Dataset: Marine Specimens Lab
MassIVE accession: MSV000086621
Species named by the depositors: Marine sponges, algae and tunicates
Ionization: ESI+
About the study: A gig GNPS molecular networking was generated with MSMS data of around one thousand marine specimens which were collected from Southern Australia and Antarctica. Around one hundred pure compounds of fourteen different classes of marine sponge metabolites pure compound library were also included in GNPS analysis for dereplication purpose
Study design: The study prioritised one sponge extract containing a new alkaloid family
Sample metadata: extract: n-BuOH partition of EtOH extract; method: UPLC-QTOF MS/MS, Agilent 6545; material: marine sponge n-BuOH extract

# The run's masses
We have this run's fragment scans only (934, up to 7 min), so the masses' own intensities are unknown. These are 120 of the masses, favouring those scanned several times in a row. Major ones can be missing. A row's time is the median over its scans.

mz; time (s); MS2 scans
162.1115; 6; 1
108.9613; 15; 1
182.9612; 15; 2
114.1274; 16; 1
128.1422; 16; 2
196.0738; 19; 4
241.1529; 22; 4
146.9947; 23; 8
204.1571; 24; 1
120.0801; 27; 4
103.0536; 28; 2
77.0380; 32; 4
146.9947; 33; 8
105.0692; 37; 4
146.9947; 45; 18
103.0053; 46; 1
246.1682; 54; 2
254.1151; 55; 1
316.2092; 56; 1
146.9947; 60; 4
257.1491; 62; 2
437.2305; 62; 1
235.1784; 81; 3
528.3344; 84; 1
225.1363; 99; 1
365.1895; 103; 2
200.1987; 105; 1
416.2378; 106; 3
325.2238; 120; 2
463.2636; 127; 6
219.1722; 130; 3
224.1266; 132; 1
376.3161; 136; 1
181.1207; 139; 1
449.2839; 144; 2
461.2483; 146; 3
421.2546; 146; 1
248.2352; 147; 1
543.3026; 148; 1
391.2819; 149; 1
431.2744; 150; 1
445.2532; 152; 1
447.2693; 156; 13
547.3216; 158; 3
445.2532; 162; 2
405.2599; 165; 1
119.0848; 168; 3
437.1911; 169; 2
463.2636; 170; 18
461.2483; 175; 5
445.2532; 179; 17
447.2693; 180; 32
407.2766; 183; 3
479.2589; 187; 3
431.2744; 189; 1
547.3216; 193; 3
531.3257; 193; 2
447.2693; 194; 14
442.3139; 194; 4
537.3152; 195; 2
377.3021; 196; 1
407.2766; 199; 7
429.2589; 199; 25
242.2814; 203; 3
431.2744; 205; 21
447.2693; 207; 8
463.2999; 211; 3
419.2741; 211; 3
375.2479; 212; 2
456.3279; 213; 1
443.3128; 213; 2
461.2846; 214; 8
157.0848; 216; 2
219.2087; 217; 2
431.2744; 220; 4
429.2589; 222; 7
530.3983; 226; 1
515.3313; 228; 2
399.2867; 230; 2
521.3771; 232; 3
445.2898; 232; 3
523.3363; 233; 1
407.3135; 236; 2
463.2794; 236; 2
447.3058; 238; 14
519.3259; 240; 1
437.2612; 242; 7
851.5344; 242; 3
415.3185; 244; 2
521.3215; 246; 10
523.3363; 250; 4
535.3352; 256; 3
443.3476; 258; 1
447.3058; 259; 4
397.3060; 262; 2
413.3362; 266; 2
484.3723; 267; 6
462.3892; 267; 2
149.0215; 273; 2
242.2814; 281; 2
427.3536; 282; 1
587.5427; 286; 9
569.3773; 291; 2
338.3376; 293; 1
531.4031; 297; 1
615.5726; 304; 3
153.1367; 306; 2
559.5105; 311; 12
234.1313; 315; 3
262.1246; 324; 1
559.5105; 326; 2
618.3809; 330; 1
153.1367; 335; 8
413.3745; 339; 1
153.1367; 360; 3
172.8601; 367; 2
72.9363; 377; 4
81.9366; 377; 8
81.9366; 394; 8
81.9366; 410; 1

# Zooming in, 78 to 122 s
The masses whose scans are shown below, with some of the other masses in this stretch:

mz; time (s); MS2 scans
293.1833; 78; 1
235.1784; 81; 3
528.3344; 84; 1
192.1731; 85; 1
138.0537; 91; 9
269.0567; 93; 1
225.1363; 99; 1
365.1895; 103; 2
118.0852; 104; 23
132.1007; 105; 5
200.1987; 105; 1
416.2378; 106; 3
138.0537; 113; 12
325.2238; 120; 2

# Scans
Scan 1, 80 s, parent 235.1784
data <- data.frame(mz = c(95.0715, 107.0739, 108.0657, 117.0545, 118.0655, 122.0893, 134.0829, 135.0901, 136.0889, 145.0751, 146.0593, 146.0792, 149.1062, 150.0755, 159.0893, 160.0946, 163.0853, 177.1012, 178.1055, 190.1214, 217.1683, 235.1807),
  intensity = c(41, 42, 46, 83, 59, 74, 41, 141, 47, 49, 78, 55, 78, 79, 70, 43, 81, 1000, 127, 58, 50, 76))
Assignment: Candidate ion formulas, none certain: C14H23N2O+, score 0.75. The first would be C14H22N2O as [M+H]+. If C14H23N2O+: peaks explained: 177.1012 C10H13N2O+, 163.0853 C9H11N2O+, 149.1062 C9H13N2+, 135.0901 C8H11N2+. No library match.

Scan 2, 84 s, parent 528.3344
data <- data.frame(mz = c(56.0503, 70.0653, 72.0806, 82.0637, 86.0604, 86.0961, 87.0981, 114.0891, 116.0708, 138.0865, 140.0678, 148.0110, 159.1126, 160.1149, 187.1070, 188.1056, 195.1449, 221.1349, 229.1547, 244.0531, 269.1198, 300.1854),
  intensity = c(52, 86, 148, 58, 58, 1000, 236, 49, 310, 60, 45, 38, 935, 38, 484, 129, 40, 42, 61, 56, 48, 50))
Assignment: Assigned ions: 159.1126 C7H15N2O2+, 86.0961 C5H12N+. Likely formula C25H45N5O7 ([M+H]+, ion C25H46N5O7+).

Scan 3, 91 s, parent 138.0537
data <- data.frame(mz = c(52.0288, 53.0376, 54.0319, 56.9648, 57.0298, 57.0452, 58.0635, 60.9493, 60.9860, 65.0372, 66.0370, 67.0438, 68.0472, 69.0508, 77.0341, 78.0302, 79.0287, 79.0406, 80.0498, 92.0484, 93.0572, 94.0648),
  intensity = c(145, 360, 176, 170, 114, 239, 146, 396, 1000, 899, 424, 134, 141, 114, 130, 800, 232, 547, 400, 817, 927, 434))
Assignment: Losses from the precursor: CO2 to 94.0648, CH2O2 to 92.0484. The ion is C7H8NO2+. This scan alone may not settle the call.

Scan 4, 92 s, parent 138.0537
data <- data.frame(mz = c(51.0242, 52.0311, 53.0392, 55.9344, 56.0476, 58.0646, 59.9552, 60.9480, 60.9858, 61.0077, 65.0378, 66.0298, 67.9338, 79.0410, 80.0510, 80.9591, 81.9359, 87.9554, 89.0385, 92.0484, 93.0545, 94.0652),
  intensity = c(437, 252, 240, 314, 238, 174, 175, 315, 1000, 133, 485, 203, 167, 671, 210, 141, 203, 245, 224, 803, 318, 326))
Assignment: Losses from the precursor: CO2 to 94.0652, CH2O2 to 92.0484. Peaks explained: 92.0484 C6H6N+, 65.0378 C5H5+, 51.0242 C4H3+. The ion is C7H8NO2+. Some main peaks are unassigned, so the spectrum may be mixed.

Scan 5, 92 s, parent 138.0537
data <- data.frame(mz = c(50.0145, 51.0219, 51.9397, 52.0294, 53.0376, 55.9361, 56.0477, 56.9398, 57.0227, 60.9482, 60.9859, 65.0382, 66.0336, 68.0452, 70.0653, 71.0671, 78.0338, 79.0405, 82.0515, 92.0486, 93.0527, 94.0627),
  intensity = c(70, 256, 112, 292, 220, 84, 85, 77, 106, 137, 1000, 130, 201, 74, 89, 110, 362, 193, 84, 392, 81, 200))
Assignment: Losses from the precursor: CH2O2 to 92.0486, C2H4O2 to 78.0338. Fragments: 92.0486 C6H6N+, 78.0338 C5H4N+, 51.0219 C4H3+. The ion is C7H8NO2+. Likely class: Pyridines and derivatives.

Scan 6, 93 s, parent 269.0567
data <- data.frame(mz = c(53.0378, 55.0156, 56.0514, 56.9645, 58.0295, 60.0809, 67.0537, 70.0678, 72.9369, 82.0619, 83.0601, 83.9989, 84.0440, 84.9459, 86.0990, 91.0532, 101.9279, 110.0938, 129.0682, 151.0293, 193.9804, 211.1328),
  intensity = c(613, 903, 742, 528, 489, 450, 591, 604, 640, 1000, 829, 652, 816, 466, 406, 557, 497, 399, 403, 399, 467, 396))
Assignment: By mass alone: 60.0809 C3H10N+, 58.0295 C2H4NO+. No formula scored well. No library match.

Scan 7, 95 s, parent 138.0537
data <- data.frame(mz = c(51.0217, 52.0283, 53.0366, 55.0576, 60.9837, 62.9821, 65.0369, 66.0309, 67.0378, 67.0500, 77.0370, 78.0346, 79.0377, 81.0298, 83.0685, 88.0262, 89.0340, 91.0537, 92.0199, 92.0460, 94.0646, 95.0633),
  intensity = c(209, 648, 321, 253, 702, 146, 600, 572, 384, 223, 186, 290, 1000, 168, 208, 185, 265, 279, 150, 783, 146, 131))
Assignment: Losses from the precursor: CO2 to 94.0646. The ion is C7H8NO2+. This scan alone may not settle the call. Some main peaks are unassigned, so the spectrum may be mixed.

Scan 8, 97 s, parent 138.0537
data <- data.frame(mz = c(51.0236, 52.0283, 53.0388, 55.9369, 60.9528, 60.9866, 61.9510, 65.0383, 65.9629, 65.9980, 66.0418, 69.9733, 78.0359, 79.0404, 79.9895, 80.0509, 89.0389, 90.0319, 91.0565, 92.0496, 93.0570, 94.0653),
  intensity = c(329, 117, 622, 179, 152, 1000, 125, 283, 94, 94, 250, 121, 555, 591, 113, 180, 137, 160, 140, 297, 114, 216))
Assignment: Losses from the precursor: CO2 to 94.0653, CH2O2 to 92.0496. Fragment formulas: 53.0388 C4H5+, 51.0236 C4H3+. The ion is C7H8NO2+.

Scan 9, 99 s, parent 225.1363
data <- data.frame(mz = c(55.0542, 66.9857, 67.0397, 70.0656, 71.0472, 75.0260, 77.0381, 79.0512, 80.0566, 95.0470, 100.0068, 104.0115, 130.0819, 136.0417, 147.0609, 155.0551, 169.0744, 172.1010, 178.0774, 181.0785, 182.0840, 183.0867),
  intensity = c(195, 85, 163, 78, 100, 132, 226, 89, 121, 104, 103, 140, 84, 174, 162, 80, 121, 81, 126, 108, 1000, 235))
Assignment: Losses from the precursor: C4H8 to 169.0744. Likely formula C15H16N2 ([M+H]+, ion C15H17N2+). This scan alone may not settle the call.

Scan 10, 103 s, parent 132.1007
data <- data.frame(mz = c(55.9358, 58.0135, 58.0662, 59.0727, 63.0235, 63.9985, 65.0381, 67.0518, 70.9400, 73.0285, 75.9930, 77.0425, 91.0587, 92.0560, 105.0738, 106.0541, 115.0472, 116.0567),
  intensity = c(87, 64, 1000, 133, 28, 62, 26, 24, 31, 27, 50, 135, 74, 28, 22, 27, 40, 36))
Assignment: The ion is C6H14NO2+. This scan alone may not settle the call.

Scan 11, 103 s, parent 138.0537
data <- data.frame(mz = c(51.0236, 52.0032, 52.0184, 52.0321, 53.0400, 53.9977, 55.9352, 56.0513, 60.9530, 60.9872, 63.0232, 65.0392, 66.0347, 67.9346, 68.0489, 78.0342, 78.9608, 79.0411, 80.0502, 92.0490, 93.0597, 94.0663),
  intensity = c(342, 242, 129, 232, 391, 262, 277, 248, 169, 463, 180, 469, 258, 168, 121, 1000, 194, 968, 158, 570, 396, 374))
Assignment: Assigned product ions: 92.0490 C6H6N+, 78.0342 C5H4N+, 65.0392 C5H5+, 53.0400 C4H5+. The ion is C7H8NO2+. Likely class: Pyridines and derivatives.

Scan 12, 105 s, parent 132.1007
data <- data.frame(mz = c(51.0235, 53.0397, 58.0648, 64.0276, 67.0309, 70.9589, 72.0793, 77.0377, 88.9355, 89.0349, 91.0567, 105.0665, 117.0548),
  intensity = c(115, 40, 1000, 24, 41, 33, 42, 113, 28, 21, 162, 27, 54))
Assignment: The ion is C6H14NO2+. This scan alone may not settle the call.

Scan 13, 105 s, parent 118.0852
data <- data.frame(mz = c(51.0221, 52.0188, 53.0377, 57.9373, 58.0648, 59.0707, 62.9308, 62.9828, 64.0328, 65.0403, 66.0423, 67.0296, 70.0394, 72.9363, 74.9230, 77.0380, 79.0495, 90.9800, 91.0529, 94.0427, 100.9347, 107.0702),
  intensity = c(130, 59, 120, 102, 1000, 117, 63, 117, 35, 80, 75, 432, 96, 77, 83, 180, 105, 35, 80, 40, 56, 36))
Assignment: Fragments: 58.0648 C3H8N+, 53.0377 C4H5+, 51.0221 C4H3+. The ion is C5H12NO2+.

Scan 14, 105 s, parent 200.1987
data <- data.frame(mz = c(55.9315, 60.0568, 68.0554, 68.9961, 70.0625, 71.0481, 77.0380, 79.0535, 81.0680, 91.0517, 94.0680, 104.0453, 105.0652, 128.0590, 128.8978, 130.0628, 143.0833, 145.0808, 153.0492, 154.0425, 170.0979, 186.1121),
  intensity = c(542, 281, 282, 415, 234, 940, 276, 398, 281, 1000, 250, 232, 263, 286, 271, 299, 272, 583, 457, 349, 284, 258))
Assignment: No formula scored well. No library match.

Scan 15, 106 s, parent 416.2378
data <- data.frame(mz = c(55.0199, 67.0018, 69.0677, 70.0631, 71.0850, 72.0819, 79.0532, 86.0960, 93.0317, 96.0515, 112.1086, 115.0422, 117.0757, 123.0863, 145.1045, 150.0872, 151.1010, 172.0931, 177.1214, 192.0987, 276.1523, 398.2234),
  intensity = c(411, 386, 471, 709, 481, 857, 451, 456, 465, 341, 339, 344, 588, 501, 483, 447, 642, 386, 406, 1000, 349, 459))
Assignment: By mass alone: 86.0960 C5H12N+, 72.0819 C4H10N+, 71.0850 C5H11+. Commonly read as 86.0960 (leucine or isoleucine immonium), though other structures fit. No formula scored well. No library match.

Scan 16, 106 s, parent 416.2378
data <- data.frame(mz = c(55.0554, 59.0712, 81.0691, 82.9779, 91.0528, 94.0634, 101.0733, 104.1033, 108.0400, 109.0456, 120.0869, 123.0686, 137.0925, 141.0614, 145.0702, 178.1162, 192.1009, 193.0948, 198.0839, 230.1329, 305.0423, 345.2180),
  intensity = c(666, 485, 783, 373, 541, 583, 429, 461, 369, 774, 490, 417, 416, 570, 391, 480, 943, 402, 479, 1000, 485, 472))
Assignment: By mass alone: 55.0554 C4H7+. No formula scored well. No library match.

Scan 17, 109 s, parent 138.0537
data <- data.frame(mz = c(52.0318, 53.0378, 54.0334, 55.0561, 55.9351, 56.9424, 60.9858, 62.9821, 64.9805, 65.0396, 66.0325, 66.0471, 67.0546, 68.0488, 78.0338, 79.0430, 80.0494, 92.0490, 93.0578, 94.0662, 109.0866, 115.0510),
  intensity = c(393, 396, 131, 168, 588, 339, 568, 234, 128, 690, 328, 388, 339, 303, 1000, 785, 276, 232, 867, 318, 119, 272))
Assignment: The ion is C7H8NO2+. Likely class: Pyridines and derivatives.

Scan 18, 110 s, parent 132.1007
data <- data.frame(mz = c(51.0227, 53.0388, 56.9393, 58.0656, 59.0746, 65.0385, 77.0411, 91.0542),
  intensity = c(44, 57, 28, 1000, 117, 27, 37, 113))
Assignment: Assigned product ions: 58.0656 C3H8N+, 53.0388 C4H5+, 51.0227 C4H3+. Likely formula C6H13NO2 ([M+H]+, ion C6H14NO2+).

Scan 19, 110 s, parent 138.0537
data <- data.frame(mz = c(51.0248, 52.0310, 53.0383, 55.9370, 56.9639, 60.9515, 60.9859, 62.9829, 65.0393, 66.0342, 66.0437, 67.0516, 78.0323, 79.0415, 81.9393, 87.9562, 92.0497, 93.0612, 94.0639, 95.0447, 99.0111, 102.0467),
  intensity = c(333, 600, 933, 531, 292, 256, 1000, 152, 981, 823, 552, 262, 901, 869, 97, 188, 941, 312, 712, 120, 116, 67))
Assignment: Losses from the precursor: CO2 to 94.0639, CH2O2 to 92.0497, C2H4O2 to 78.0323. Fragment formulas: 94.0639 C6H8N+, 92.0497 C6H6N+, 78.0323 C5H4N+, 66.0342 C4H4N+, 65.0393 C5H5+, 53.0383 C4H5+. The ion is C7H8NO2+. Likely class: Pyridines and derivatives.

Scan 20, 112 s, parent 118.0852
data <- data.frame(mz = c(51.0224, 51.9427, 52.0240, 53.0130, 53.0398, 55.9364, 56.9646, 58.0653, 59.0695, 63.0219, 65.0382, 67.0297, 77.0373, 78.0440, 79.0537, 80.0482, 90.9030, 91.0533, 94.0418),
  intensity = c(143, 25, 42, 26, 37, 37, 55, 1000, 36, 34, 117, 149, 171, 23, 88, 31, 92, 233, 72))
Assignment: Fragments: 65.0382 C5H5+, 58.0653 C3H8N+, 51.0224 C4H3+. The ion is C5H12NO2+.

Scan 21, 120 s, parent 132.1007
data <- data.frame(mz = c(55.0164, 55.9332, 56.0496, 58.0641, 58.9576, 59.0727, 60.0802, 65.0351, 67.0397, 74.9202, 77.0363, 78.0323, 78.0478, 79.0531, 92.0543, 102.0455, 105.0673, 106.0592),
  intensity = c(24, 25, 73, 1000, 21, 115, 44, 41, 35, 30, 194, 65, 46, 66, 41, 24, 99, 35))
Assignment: Assigned ions: 79.0531 C6H7+, 60.0802 C3H10N+, 58.0641 C3H8N+, 56.0496 C3H6N+. Likely formula C6H13NO2 ([M+H]+, ion C6H14NO2+).
Possible structures (probability): Alanine betaine, CC(C(=O)[O-])[N+](C)(C)C as [M+H]+, p=31%; (2-methoxy-2-oxoethyl)-trimethylazanium, COC(=O)C[N+](C)(C)C as [M]+, p=7%; Beta-alanine betaine, C[N+](C)(C)CCC(=O)[O-] as [M+H]+, p=4%; (3-hydroxy-2-oxopropyl)-trimethylazanium, C[N+](C)(C)CC(=O)CO as [M]+, p=4%; not listed, p=54%

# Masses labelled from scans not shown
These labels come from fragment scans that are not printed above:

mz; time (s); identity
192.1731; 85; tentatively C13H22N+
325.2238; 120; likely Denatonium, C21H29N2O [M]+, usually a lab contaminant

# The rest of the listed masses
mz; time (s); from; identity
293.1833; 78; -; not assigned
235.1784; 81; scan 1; not assigned
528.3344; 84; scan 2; probably C25H45N5O7 [M+H]+
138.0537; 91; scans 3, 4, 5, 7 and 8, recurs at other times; probably C7H8NO2+ (perhaps background, or a peak's tail)
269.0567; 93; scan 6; not assigned
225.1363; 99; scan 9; probably C15H16N2 [M+H]+
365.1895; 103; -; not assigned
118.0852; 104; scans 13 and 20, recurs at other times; C5H12NO2+ (perhaps background, or a peak's tail)
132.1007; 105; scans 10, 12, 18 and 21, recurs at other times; probably C6H13NO2 [M+H]+ (perhaps background, or a peak's tail)
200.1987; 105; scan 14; not assigned
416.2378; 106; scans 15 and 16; not assigned
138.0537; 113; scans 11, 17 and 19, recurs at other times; C7H8NO2+ (perhaps background, or a peak's tail)